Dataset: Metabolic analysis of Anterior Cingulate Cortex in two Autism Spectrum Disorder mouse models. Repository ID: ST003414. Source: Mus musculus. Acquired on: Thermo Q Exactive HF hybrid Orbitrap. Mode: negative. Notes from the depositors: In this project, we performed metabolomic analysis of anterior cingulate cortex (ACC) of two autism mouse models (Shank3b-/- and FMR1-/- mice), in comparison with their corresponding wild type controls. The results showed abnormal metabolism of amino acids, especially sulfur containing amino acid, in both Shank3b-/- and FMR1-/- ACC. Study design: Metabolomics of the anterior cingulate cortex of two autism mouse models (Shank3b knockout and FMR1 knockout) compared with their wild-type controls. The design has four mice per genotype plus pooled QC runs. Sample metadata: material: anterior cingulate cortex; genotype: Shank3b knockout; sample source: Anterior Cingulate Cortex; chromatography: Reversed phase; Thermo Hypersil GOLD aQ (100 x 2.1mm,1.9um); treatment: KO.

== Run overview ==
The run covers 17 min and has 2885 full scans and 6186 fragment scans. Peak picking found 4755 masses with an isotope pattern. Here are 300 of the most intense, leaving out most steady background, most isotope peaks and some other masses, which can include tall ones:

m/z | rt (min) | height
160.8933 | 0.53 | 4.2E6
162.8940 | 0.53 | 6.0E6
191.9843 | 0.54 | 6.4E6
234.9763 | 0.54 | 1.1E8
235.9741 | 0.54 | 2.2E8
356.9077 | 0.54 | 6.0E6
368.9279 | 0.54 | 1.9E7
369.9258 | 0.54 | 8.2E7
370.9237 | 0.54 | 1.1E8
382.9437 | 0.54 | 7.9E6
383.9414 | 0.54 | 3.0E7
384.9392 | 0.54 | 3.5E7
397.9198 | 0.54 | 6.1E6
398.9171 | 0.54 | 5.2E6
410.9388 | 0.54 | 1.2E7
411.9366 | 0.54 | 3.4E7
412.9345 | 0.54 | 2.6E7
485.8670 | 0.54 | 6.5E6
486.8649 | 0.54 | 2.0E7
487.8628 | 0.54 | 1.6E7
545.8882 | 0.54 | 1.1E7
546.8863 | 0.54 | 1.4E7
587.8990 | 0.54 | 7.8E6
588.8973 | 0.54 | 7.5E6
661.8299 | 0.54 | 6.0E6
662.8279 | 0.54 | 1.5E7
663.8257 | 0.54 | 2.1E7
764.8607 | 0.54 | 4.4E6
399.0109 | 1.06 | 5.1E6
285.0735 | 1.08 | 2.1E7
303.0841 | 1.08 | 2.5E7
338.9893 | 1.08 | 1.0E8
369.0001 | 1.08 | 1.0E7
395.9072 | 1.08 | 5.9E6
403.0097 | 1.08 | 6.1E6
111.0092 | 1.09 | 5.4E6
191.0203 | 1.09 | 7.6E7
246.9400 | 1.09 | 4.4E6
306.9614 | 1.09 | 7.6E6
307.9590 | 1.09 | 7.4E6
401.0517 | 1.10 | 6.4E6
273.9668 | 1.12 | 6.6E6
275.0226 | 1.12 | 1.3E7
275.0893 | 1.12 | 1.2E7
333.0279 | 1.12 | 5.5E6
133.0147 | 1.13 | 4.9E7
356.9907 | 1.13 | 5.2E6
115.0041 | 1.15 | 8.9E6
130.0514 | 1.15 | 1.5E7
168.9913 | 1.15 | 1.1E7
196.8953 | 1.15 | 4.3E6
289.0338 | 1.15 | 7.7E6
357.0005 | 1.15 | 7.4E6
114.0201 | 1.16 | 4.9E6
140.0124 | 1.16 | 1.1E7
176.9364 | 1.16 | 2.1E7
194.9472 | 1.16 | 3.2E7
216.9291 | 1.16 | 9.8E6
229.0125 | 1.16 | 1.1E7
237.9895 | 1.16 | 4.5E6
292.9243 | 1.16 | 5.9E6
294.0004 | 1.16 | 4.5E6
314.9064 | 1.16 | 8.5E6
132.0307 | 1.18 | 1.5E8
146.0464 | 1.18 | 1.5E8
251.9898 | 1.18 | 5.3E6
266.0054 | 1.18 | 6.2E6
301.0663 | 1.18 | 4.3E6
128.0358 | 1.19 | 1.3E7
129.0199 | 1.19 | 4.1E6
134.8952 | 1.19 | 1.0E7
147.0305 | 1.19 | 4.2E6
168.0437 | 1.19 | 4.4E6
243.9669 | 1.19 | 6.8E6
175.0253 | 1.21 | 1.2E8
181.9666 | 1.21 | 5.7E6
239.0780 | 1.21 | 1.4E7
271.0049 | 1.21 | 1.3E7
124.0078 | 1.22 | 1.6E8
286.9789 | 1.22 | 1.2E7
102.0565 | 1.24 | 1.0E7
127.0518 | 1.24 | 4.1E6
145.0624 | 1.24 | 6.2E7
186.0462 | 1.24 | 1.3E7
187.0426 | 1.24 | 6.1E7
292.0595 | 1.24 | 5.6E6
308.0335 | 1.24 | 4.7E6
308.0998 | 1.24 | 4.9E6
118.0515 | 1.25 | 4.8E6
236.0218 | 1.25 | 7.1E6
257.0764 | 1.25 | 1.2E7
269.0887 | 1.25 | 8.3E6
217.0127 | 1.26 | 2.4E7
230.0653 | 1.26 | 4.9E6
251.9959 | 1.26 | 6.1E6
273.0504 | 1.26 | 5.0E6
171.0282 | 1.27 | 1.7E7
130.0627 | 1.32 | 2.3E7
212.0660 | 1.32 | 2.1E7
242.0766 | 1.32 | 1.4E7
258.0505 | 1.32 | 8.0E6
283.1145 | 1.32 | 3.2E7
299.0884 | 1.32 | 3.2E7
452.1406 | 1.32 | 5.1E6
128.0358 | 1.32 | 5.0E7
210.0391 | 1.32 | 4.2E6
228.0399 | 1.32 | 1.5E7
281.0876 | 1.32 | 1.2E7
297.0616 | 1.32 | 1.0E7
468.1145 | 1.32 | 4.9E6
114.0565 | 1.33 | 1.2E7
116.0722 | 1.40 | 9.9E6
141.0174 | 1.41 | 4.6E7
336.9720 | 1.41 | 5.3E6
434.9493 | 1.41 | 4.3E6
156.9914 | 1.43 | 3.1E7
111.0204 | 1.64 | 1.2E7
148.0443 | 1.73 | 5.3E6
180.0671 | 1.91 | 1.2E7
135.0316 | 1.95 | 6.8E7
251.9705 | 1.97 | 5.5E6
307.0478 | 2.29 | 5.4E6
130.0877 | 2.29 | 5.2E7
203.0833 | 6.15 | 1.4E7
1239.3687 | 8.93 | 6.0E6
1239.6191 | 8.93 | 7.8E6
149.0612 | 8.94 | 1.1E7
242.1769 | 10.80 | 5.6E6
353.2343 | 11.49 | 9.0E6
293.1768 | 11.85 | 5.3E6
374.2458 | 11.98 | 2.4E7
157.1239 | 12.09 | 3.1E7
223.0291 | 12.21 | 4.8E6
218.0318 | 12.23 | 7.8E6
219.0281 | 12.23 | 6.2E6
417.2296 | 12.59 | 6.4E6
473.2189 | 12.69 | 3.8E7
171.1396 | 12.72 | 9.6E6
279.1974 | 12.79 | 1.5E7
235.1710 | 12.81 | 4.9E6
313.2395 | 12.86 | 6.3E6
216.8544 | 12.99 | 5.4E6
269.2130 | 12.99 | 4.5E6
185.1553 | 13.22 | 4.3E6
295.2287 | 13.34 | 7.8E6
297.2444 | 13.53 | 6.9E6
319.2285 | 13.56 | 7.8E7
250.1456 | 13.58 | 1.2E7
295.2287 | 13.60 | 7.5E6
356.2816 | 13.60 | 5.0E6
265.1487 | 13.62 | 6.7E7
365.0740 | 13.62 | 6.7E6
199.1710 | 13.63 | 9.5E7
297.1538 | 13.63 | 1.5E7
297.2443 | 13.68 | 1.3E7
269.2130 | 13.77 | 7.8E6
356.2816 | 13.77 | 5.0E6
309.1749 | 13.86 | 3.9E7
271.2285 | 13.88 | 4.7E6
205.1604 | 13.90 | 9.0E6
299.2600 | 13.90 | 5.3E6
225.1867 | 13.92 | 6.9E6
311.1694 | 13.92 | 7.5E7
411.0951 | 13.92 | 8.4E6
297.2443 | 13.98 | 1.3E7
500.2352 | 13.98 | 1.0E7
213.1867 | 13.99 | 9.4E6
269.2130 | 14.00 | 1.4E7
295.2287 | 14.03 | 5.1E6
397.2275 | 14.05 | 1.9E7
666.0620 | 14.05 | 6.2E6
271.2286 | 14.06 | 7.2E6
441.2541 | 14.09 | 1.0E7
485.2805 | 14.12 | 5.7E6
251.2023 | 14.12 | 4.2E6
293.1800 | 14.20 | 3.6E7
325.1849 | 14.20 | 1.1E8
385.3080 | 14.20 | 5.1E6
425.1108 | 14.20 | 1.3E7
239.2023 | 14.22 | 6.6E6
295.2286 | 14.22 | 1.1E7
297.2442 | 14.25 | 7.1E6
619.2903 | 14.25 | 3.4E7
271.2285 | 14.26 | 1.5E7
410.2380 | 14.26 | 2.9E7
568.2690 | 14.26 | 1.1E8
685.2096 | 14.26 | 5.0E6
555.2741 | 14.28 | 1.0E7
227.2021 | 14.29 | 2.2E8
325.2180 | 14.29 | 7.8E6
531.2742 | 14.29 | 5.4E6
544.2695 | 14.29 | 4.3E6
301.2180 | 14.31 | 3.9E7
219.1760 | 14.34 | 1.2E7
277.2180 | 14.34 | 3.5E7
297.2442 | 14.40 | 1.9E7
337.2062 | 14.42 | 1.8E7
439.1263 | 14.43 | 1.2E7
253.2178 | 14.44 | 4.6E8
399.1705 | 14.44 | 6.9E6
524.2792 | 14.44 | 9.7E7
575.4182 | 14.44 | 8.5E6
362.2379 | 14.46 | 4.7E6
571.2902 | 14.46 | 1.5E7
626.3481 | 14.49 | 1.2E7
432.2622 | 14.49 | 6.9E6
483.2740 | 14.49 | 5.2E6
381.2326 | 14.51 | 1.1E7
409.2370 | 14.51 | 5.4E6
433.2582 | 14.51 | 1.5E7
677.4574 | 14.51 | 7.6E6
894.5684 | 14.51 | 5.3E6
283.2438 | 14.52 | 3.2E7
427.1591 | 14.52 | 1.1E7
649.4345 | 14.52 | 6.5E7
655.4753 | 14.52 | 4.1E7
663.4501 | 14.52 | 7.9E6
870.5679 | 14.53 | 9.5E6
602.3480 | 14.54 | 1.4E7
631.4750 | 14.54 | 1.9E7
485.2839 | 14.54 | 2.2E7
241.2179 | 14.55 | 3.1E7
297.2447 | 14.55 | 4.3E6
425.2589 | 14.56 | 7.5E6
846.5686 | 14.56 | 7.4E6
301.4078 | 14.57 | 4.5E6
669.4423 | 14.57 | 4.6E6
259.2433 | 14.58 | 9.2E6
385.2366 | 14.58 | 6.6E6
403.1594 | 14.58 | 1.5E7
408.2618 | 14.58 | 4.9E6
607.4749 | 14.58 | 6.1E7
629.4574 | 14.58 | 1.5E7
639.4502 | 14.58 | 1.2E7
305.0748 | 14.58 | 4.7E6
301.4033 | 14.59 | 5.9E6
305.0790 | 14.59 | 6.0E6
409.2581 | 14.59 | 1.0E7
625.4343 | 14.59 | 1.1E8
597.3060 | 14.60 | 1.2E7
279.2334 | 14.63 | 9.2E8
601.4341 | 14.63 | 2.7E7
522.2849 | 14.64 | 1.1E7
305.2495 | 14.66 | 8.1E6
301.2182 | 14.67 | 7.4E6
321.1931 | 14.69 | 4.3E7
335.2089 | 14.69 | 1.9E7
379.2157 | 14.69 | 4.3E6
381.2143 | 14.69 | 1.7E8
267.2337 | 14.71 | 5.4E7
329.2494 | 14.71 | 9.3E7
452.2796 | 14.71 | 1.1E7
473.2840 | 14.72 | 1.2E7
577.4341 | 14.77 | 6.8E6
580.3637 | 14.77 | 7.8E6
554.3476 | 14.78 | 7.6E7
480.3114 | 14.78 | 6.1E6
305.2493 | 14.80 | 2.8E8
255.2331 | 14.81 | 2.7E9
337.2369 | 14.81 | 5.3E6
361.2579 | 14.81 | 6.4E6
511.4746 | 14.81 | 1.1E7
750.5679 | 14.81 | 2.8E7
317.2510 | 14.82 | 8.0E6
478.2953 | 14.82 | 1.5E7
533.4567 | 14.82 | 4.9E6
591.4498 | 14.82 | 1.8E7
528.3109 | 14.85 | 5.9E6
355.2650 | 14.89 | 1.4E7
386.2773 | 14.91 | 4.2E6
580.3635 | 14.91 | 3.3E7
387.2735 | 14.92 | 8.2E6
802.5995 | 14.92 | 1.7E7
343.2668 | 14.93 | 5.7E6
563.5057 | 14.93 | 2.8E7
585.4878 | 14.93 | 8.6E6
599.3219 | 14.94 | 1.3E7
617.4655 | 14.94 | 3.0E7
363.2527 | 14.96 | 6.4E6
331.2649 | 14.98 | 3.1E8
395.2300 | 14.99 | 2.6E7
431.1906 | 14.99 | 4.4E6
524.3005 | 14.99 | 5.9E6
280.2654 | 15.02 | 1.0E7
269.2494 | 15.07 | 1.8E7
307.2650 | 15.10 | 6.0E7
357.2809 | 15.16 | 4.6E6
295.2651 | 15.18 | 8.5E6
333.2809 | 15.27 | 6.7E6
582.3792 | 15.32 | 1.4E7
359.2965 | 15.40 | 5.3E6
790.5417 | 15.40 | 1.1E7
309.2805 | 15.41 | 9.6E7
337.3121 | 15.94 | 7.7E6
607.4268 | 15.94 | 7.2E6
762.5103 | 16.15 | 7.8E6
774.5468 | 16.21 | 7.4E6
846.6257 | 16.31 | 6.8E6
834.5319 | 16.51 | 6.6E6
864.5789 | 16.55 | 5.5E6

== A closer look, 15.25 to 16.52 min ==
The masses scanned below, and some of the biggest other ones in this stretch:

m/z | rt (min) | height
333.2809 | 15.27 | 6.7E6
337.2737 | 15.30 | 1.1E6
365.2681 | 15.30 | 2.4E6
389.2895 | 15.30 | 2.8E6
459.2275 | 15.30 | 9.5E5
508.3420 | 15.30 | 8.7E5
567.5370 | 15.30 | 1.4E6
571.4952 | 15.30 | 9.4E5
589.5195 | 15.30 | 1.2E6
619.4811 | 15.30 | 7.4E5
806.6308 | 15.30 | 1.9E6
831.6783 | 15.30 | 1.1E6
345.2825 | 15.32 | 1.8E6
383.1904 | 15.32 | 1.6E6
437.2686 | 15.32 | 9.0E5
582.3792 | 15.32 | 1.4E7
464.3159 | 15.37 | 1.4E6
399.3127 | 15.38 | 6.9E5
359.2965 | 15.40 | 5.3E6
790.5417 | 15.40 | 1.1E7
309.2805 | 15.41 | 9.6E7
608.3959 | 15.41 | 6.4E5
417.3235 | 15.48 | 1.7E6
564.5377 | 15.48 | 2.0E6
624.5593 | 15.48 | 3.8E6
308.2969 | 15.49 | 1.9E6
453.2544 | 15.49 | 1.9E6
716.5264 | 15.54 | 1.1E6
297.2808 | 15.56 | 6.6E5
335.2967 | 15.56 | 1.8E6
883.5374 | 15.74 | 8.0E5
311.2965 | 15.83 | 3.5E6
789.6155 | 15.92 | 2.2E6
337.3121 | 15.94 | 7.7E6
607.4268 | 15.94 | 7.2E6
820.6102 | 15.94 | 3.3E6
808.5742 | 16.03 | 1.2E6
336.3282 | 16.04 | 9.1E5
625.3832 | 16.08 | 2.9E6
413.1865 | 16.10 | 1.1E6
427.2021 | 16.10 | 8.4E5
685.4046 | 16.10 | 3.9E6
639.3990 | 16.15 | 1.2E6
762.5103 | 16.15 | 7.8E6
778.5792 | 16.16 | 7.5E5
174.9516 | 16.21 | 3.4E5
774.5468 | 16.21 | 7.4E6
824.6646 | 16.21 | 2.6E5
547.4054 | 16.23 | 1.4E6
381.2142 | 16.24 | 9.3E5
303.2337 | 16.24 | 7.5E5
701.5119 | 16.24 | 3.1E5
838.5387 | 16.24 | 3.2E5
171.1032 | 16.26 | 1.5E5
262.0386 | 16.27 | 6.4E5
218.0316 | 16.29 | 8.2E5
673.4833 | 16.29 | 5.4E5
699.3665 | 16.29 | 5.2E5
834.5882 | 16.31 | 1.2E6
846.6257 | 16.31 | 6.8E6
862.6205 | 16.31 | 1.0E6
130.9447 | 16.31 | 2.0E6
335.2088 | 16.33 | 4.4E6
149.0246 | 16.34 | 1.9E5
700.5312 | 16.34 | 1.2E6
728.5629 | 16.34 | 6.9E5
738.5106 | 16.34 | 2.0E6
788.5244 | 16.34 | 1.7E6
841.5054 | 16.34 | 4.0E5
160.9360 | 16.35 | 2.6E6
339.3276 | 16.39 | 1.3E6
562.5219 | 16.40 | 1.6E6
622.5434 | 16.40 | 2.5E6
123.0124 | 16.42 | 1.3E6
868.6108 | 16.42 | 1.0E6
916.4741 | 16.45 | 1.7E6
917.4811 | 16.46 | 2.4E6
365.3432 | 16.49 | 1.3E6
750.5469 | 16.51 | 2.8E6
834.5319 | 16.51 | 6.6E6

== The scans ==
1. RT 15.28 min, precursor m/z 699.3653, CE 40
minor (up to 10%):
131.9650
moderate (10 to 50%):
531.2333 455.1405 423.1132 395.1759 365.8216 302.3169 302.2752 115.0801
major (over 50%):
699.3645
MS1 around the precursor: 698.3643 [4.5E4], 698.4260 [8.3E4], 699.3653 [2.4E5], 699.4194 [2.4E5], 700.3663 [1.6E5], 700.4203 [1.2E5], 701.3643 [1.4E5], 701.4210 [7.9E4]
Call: Formula C40H47F3N6O2 ([M-H]-), rings plus double bonds: 19. No structure assigned.
Peak assignments:
- 699.3645: precursor
- 455.1405: C28H18F3N2O-
- 423.1132: C27H14F3N2-
- 395.1759: C24H22F3N2-

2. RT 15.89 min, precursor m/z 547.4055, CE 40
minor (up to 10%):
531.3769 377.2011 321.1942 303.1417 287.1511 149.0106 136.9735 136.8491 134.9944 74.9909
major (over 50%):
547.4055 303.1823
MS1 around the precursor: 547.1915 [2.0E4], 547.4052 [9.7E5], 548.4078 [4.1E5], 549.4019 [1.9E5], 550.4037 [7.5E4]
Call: Tentative formulas, best first: C30H59O6S- 0.40. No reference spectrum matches.

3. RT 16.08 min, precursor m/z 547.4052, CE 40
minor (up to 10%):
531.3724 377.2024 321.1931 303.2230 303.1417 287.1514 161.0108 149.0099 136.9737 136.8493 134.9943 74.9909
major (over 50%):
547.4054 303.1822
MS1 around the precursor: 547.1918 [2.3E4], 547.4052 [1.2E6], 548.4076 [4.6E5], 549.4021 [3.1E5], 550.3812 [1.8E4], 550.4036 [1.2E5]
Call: Tentative formulas, best first: C30H59O6S- 0.40. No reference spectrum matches.

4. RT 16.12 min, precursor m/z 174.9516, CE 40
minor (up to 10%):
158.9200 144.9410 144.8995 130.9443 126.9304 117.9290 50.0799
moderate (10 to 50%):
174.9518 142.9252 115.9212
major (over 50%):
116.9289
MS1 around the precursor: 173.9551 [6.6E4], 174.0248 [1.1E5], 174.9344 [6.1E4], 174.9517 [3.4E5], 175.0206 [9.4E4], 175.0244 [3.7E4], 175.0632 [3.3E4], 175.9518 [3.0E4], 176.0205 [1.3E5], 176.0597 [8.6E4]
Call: Reads as inorganic or metal-containing ion.

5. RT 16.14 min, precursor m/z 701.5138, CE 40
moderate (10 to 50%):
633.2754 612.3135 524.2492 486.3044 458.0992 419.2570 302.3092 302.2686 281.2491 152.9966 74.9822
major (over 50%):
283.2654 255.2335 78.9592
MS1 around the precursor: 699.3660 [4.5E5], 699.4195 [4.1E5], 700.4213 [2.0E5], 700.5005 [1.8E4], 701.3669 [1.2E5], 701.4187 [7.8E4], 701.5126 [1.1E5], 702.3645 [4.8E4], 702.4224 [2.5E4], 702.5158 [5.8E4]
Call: Likely formula C39H75O8P ([M-H]-, ion C39H74O8P-). Class: Glycerophospholipids. The spectrum may be mixed.
Peak assignments:
- 419.2570: C21H40O6P-
- 283.2654: C18H35O2-
- 281.2491: C18H33O2-
- 255.2335: C16H31O2-
- 152.9966: C3H6O5P-
- 78.9592: O3P-
Structure candidates for C39H75O8P [M-H]-, most likely first:
- CCCCCCCCC=CCCCCCCCC(=O)OCC(COP(=O)(O)OCC)OC(=O)CCCCCCCCCCCCCCC (0.07)
- something else (0.93)

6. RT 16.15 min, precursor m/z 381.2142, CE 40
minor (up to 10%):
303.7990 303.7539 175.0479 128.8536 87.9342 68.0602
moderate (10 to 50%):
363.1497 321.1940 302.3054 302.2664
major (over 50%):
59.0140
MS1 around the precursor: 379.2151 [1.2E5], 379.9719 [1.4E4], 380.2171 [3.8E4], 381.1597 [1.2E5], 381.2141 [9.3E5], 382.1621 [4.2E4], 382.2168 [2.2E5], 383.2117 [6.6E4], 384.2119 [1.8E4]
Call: Precursor loses C2H4O2 to 321.1940. Tentative formulas, best first: C17H33O9- 0.50. Under C17H33O9-: assigned product ions: 321.1940 C15H29O7-, 59.0140 C2H3O2-. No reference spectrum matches.

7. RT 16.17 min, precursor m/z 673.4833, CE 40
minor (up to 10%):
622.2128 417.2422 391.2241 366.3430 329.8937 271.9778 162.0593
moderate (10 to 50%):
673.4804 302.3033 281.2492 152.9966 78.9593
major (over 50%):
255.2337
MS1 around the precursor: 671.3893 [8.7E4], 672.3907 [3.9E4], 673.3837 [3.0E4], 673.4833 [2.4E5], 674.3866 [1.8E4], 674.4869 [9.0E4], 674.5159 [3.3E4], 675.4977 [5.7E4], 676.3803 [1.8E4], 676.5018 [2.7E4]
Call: PA 16:0_18:1, C37H71O8P, [M-H]-; phosphatidic acid by its class-specific fragments.
Peak assignments:
- 673.4804: precursor
- 417.2422: C21H38O6P-
- 281.2492: C18H33O2-
- 255.2337: C16H31O2-
- 152.9966: C3H6O5P-
- 78.9593: O3P-

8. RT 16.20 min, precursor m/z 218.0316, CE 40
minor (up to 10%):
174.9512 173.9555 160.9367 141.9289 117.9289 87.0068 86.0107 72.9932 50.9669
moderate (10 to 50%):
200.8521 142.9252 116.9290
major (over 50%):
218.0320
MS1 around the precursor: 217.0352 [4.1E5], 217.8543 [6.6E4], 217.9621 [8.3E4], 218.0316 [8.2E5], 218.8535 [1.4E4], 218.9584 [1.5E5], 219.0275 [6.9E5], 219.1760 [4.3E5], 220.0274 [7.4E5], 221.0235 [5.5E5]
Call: Reads as inorganic or metal-containing ion.

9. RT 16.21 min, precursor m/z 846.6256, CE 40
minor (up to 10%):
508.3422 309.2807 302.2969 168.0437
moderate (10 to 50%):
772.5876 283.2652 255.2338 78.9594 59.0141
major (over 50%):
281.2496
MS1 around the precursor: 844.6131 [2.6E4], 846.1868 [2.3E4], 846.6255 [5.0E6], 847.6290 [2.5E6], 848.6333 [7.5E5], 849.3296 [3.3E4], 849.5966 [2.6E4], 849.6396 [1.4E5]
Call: Fragments are those of a phosphatidylcholine. Mass fits PC 18:0_18:1, C44H86NO8P, as [M+CH3COO]-. Chain lengths come from the fragments; sn-positions and double-bond positions are open.
Peak assignments:
- 772.5876: C43H83NO8P- (loss of C3H6O2)
- 309.2807: C20H37O2-
- 283.2652: C18H35O2-
- 281.2496: C18H33O2-
- 255.2338: C16H31O2-
- 78.9594: O3P-
- 59.0141: C2H3O2-

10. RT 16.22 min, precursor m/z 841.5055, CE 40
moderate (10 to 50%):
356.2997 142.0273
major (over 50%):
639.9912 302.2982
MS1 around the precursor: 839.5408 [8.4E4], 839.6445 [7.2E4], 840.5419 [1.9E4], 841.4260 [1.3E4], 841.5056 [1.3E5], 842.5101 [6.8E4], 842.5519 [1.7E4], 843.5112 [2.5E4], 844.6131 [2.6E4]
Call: Likely formula C48H75O10P ([M-H]-, ion C48H74O10P-). Class: Glycerophospholipids. A better scan would help confirm this.
Peak assignments:
- 302.2982: C22H38-•
- 142.0273: C6H6O4-•

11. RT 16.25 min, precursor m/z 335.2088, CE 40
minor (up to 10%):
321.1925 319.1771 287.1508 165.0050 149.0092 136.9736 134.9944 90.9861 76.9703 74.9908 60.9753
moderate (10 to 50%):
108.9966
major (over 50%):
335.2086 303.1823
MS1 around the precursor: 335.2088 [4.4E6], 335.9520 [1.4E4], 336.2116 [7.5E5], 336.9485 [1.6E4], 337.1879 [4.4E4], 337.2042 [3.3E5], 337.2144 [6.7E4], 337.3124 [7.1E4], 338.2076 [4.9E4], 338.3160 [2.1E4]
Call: Precursor loses CH4O to 303.1823. Tentative formulas, best first: C16H31O7- 0.87. If right, neutral C16H32O7, [M-H]-. Under C16H31O7-: assigned ions: 321.1925 C15H29O7-, 319.1771 C15H27O7-, 303.1823 C15H27O6-, 287.1508 C14H23O6-, 165.0050 C4H5O7-, 149.0092 C4H5O6-, 134.9944 C3H3O6-. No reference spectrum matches.

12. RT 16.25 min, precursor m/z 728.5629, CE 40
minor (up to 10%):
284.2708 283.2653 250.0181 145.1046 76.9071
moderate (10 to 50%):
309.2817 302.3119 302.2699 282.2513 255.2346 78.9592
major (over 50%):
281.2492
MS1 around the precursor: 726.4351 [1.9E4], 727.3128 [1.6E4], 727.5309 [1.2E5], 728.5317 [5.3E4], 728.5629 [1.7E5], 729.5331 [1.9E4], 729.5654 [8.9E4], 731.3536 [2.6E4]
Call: Likely formula C41H80NO7P ([M-H]-, ion C41H79NO7P-). Class: Glycerophospholipids.
Peak assignments:
- 309.2817: C20H37O2-
- 283.2653: C18H35O2-
- 281.2492: C18H33O2-
- 255.2346: C16H31O2-
- 78.9592: O3P-

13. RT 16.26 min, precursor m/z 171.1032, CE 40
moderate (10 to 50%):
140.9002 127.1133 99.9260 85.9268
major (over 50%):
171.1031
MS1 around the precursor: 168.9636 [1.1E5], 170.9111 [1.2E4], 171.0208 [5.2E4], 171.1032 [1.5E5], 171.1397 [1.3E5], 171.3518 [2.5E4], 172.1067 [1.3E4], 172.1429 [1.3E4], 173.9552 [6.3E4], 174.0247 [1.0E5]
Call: Composition C9H15O3-; not identified further. The spectrum may be mixed.

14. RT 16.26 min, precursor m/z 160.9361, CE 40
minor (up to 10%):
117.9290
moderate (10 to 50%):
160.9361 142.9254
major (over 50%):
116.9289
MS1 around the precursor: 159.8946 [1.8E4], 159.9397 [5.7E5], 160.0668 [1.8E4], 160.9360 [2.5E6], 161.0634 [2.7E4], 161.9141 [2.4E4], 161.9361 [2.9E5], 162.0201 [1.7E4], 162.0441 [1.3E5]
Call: Reads as inorganic or metal-containing ion.

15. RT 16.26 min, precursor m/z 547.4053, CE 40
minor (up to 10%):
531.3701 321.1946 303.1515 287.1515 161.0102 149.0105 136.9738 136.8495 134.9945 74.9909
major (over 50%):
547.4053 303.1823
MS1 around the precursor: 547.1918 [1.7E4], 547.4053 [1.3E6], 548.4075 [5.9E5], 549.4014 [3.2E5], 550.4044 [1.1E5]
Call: Tentative formulas, best first: C30H59O6S- 0.38. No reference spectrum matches.

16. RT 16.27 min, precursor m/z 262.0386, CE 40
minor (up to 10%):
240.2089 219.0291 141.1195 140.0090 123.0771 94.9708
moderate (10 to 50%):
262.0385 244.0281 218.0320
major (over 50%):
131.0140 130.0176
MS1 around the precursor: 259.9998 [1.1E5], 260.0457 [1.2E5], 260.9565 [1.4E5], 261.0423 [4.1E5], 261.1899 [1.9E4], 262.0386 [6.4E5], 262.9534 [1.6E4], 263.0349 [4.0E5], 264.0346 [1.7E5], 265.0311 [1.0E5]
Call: Reads as metal adduct ion.

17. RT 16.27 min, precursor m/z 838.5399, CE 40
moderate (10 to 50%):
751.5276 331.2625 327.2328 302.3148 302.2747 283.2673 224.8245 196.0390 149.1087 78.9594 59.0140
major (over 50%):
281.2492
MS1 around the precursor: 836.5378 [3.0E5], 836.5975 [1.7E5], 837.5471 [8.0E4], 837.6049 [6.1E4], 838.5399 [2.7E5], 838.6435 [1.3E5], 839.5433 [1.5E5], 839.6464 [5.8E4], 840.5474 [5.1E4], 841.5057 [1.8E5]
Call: Composition C49H77NO8P-; not identified further. Class: Glycerophospholipids. A better scan would help confirm this.
Peak assignments:
- 281.2492: C18H33O2-
- 196.0390: C5H11NO5P-
- 78.9594: O3P-
- 59.0140: C2H3O2-

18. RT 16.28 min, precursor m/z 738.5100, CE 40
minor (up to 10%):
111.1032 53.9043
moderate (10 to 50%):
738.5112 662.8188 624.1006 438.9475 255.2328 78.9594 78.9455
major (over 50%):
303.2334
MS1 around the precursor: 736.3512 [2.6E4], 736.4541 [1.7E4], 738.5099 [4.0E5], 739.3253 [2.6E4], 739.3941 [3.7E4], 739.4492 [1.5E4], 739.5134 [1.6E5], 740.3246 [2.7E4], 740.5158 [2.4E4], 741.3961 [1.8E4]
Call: [M-H]- of PE 36:4, C41H74NO8P.
Peak assignments:
- 738.5112: precursor
- 303.2334: C20H31O2-
- 255.2328: C16H31O2-
- 78.9594: O3P-

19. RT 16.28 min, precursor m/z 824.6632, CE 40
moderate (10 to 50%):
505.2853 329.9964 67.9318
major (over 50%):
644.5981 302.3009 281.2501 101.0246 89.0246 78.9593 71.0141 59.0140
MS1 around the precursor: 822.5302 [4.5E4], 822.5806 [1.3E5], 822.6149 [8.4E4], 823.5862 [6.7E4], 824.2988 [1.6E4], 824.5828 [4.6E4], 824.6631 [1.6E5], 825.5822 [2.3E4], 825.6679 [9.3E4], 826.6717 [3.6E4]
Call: Tentatively the lipid HexCer 42:2;O3 (C48H91NO9, [M-H]-). A better scan would help confirm this.
Peak assignments:
- 281.2501: C18H33O2-
- 101.0246: C4H5O3-
- 89.0246: C3H5O3-
- 71.0141: C3H3O2-
- 59.0140: C2H3O2-

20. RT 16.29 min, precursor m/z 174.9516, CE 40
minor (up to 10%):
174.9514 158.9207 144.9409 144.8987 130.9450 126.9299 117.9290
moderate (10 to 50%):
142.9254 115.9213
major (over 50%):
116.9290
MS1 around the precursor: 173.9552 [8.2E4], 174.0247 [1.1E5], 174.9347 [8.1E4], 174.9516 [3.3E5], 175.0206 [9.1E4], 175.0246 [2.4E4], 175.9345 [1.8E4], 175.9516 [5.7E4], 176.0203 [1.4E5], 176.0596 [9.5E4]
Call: Reads as inorganic or metal-containing ion.

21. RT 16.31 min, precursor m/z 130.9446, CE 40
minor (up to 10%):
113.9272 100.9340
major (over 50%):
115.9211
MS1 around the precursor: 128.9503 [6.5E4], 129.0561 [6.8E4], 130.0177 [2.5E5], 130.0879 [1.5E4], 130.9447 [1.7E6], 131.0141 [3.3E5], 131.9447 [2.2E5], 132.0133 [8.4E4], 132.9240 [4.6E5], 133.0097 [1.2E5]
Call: Reads as inorganic or metal-containing ion.

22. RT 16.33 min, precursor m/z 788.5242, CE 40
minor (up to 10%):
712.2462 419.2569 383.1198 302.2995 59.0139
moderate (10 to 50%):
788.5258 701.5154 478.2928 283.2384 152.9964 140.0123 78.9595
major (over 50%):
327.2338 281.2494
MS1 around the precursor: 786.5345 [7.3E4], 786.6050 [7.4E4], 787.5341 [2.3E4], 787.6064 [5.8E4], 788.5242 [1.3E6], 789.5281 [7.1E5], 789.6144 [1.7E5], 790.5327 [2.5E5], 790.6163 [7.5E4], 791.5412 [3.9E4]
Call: The fragments point to phosphatidylethanolamine: PE 18:1_22:6, C45H76NO8P, [M-H]-. Double-bond positions are not determined.
Peak assignments:
- 788.5258: precursor
- 419.2569: C21H40O6P-
- 327.2338: C22H31O2-
- 281.2494: C18H33O2-
- 152.9964: C3H6O5P-
- 140.0123: C2H7NO4P-
- 78.9595: O3P-
- 59.0139: C2H3O2-

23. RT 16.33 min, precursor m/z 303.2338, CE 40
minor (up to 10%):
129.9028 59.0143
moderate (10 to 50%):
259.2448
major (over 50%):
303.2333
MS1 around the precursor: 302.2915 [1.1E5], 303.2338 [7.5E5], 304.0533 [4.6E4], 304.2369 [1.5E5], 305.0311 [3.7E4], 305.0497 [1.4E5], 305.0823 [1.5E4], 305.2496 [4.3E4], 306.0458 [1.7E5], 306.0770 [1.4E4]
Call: Composition C20H31O2-; not identified further. Class: Fatty Acyls. May be an in-source fragment.
Peak assignments:
- 303.2333: precursor
- 259.2448: C19H31- (loss of CO2)
- 59.0143: C2H3O2-

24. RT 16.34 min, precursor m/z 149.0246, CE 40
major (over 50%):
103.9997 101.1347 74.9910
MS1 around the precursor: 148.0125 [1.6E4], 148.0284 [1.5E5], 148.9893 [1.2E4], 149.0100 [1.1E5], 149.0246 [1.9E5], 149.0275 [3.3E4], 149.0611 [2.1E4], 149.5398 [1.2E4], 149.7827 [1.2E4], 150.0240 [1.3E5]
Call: Best ion formula, uncertain: C8H5O3-. The spectrum may be mixed.

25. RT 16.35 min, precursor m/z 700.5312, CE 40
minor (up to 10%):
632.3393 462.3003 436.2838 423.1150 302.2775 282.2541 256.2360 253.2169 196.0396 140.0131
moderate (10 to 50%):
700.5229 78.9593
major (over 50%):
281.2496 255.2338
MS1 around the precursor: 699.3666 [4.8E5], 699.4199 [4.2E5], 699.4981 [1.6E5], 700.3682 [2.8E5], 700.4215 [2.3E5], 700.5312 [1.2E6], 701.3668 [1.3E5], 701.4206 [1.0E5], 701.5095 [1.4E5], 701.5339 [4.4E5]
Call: Likely formula C39H76NO7P ([M-H]-, ion C39H75NO7P-). Class: Glycerophospholipids.
Peak assignments:
- 700.5229: precursor
- 436.2838: C21H43NO6P-
- 281.2496: C18H33O2-
- 255.2338: C16H31O2-
- 196.0396: C5H11NO5P-
- 78.9593: O3P-

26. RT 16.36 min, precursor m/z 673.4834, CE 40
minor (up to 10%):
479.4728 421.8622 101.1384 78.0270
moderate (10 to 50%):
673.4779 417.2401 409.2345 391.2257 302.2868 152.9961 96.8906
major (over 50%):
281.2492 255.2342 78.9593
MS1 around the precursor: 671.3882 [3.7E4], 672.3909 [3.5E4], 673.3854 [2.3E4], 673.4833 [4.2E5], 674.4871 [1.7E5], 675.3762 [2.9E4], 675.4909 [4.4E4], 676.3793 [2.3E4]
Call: phosphatidic acid; PA 16:0_18:1; C37H71O8P; [M-H]-.
Peak assignments:
- 673.4779: precursor
- 391.2257: C19H36O6P-
- 281.2492: C18H33O2-
- 255.2342: C16H31O2-
- 152.9961: C3H6O5P-
- 78.9593: O3P-

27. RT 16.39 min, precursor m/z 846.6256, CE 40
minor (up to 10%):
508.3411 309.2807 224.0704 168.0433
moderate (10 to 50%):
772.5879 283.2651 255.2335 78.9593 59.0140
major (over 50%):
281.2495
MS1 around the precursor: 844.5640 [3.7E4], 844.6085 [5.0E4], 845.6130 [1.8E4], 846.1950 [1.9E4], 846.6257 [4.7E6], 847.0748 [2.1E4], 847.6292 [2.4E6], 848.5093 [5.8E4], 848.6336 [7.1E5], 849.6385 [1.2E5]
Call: [M+CH3COO]- of PC 18:0_18:1, C44H86NO8P (rule-based lipid annotation). Double-bond positions are not determined.
Peak assignments:
- 772.5879: C43H83NO8P- (loss of C3H6O2)
- 309.2807: C20H37O2-
- 283.2651: C18H35O2-
- 281.2495: C18H33O2-
- 255.2335: C16H31O2-
- 78.9593: O3P-
- 59.0140: C2H3O2-

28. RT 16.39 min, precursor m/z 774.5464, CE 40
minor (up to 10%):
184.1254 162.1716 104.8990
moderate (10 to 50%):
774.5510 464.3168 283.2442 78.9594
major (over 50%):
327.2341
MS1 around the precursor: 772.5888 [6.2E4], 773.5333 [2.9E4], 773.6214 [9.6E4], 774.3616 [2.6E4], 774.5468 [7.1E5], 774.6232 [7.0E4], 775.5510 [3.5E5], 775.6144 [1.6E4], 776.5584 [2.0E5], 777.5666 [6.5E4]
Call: Likely formula C45H78NO7P ([M-H]-, ion C45H77NO7P-). Class: Glycerophospholipids.
Peak assignments:
- 774.5510: precursor
- 464.3168: C23H47NO6P-
- 327.2341: C22H31O2-
- 283.2442: C21H31-
- 78.9594: O3P-

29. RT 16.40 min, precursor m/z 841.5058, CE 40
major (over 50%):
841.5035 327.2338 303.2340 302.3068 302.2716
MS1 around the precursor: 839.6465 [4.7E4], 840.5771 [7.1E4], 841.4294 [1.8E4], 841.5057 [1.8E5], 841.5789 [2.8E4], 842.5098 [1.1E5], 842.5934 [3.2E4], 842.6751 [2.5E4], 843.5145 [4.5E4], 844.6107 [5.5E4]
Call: Likely formula C48H75O10P ([M-H]-, ion C48H74O10P-). Class: Glycerophospholipids.
Peak assignments:
- 841.5035: precursor
- 327.2338: C22H31O2-
- 303.2340: C20H31O2-

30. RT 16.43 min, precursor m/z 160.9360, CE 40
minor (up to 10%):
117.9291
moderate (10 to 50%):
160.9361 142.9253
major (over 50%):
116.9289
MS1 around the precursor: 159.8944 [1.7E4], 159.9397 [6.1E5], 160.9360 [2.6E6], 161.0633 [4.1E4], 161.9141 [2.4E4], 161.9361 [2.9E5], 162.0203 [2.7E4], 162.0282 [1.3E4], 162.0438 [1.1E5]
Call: Reads as inorganic or metal-containing ion.

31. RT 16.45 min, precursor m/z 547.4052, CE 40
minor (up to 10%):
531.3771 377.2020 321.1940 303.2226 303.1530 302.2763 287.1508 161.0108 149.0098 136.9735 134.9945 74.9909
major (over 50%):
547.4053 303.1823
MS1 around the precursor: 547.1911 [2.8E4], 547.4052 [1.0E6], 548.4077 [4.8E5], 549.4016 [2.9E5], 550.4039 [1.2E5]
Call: Tentative formulas, best first: C30H59O6S- 0.41. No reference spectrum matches.

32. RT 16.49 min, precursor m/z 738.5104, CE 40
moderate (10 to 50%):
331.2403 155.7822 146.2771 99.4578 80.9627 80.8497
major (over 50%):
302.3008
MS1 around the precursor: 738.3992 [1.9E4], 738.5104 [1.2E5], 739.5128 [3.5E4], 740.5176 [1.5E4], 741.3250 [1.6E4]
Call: Composition C41H73NO8P-; not identified further. A better scan would help confirm this.

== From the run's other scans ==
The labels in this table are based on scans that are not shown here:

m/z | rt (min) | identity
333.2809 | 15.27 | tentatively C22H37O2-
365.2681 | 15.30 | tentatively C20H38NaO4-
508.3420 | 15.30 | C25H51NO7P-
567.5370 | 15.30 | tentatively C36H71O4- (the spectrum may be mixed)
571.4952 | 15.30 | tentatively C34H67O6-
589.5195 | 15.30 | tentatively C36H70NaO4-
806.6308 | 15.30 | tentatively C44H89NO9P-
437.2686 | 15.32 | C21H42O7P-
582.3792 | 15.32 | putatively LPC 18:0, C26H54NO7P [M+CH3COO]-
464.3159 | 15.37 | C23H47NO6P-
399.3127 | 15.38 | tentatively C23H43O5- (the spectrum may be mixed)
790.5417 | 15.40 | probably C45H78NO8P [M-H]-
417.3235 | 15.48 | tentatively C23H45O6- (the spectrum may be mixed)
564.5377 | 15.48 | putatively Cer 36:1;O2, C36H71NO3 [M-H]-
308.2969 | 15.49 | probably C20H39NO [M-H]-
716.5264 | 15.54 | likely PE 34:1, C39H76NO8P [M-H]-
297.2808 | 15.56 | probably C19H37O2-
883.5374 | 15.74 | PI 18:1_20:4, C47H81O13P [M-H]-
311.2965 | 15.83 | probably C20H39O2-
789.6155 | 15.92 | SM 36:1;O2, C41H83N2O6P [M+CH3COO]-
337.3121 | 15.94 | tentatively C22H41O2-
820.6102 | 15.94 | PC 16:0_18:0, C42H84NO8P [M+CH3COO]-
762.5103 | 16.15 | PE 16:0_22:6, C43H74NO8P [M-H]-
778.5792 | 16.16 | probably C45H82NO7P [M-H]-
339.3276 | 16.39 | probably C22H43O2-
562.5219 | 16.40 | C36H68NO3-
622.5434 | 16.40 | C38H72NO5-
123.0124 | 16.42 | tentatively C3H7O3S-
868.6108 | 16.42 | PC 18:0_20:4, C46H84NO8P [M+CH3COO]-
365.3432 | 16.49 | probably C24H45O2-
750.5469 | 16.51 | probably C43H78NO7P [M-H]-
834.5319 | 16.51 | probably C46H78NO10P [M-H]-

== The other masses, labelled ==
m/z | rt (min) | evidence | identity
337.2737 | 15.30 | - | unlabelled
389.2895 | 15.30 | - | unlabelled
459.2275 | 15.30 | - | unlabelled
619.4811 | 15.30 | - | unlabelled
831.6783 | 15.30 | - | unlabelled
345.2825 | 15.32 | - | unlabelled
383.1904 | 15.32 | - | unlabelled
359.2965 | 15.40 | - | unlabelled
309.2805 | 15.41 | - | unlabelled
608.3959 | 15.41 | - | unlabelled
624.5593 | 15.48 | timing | probably [M+CH3COO]- of the molecule that gives 564.5377 (putatively Cer 36:1;O2)
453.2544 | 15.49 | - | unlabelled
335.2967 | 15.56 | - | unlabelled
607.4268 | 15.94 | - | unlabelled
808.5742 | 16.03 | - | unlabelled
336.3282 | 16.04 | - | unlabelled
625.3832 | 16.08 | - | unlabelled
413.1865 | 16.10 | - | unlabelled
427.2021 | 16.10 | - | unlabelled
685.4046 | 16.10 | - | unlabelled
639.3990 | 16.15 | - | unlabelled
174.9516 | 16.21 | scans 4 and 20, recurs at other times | probably an inorganic or metal-containing ion (perhaps background, or a peak's tail)
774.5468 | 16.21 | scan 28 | probably C45H78NO7P [M-H]-
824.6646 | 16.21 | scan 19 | tentatively HexCer 42:2;O3, C48H91NO9 [M-H]-
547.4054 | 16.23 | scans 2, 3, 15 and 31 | unlabelled
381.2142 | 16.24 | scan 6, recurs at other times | unlabelled (perhaps background, or a peak's tail)
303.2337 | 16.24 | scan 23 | C20H31O2-
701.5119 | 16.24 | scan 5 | probably C39H75O8P [M-H]- (the spectrum may be mixed)
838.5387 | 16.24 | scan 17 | probably C49H77NO8P-
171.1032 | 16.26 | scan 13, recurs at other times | probably C9H15O3- (the spectrum may be mixed) (perhaps background, or a peak's tail)
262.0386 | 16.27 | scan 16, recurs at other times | probably a metal adduct ion (perhaps background, or a peak's tail)
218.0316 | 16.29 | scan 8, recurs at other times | probably an inorganic or metal-containing ion (perhaps background, or a peak's tail)
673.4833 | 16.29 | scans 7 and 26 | PA 16:0_18:1, C37H71O8P [M-H]-
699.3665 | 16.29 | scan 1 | probably C40H47F3N6O2 [M-H]-
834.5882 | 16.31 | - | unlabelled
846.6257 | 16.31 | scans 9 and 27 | PC 18:0_18:1, C44H86NO8P [M+CH3COO]-
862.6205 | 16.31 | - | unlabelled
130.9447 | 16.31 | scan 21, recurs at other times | probably an inorganic or metal-containing ion (perhaps background, or a peak's tail)
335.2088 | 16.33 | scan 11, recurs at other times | unlabelled (perhaps background, or a peak's tail)
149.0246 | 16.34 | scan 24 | tentatively C8H5O3- (the spectrum may be mixed)
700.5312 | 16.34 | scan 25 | probably C39H76NO7P [M-H]-
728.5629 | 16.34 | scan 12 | probably C41H80NO7P [M-H]-
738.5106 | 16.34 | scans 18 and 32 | PE 36:4, C41H74NO8P [M-H]-
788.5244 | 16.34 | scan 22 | PE 18:1_22:6, C45H76NO8P [M-H]-
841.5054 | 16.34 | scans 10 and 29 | probably C48H75O10P [M-H]-
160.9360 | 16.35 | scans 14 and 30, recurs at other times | probably an inorganic or metal-containing ion (perhaps background, or a peak's tail)
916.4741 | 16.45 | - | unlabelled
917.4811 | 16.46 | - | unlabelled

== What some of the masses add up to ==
- At 15.48 min, 2 masses probably come from one molecule, putatively Cer 36:1;O2 (C36H71NO3): 564.5377 [M-H]- and 624.5593 [M+CH3COO]-.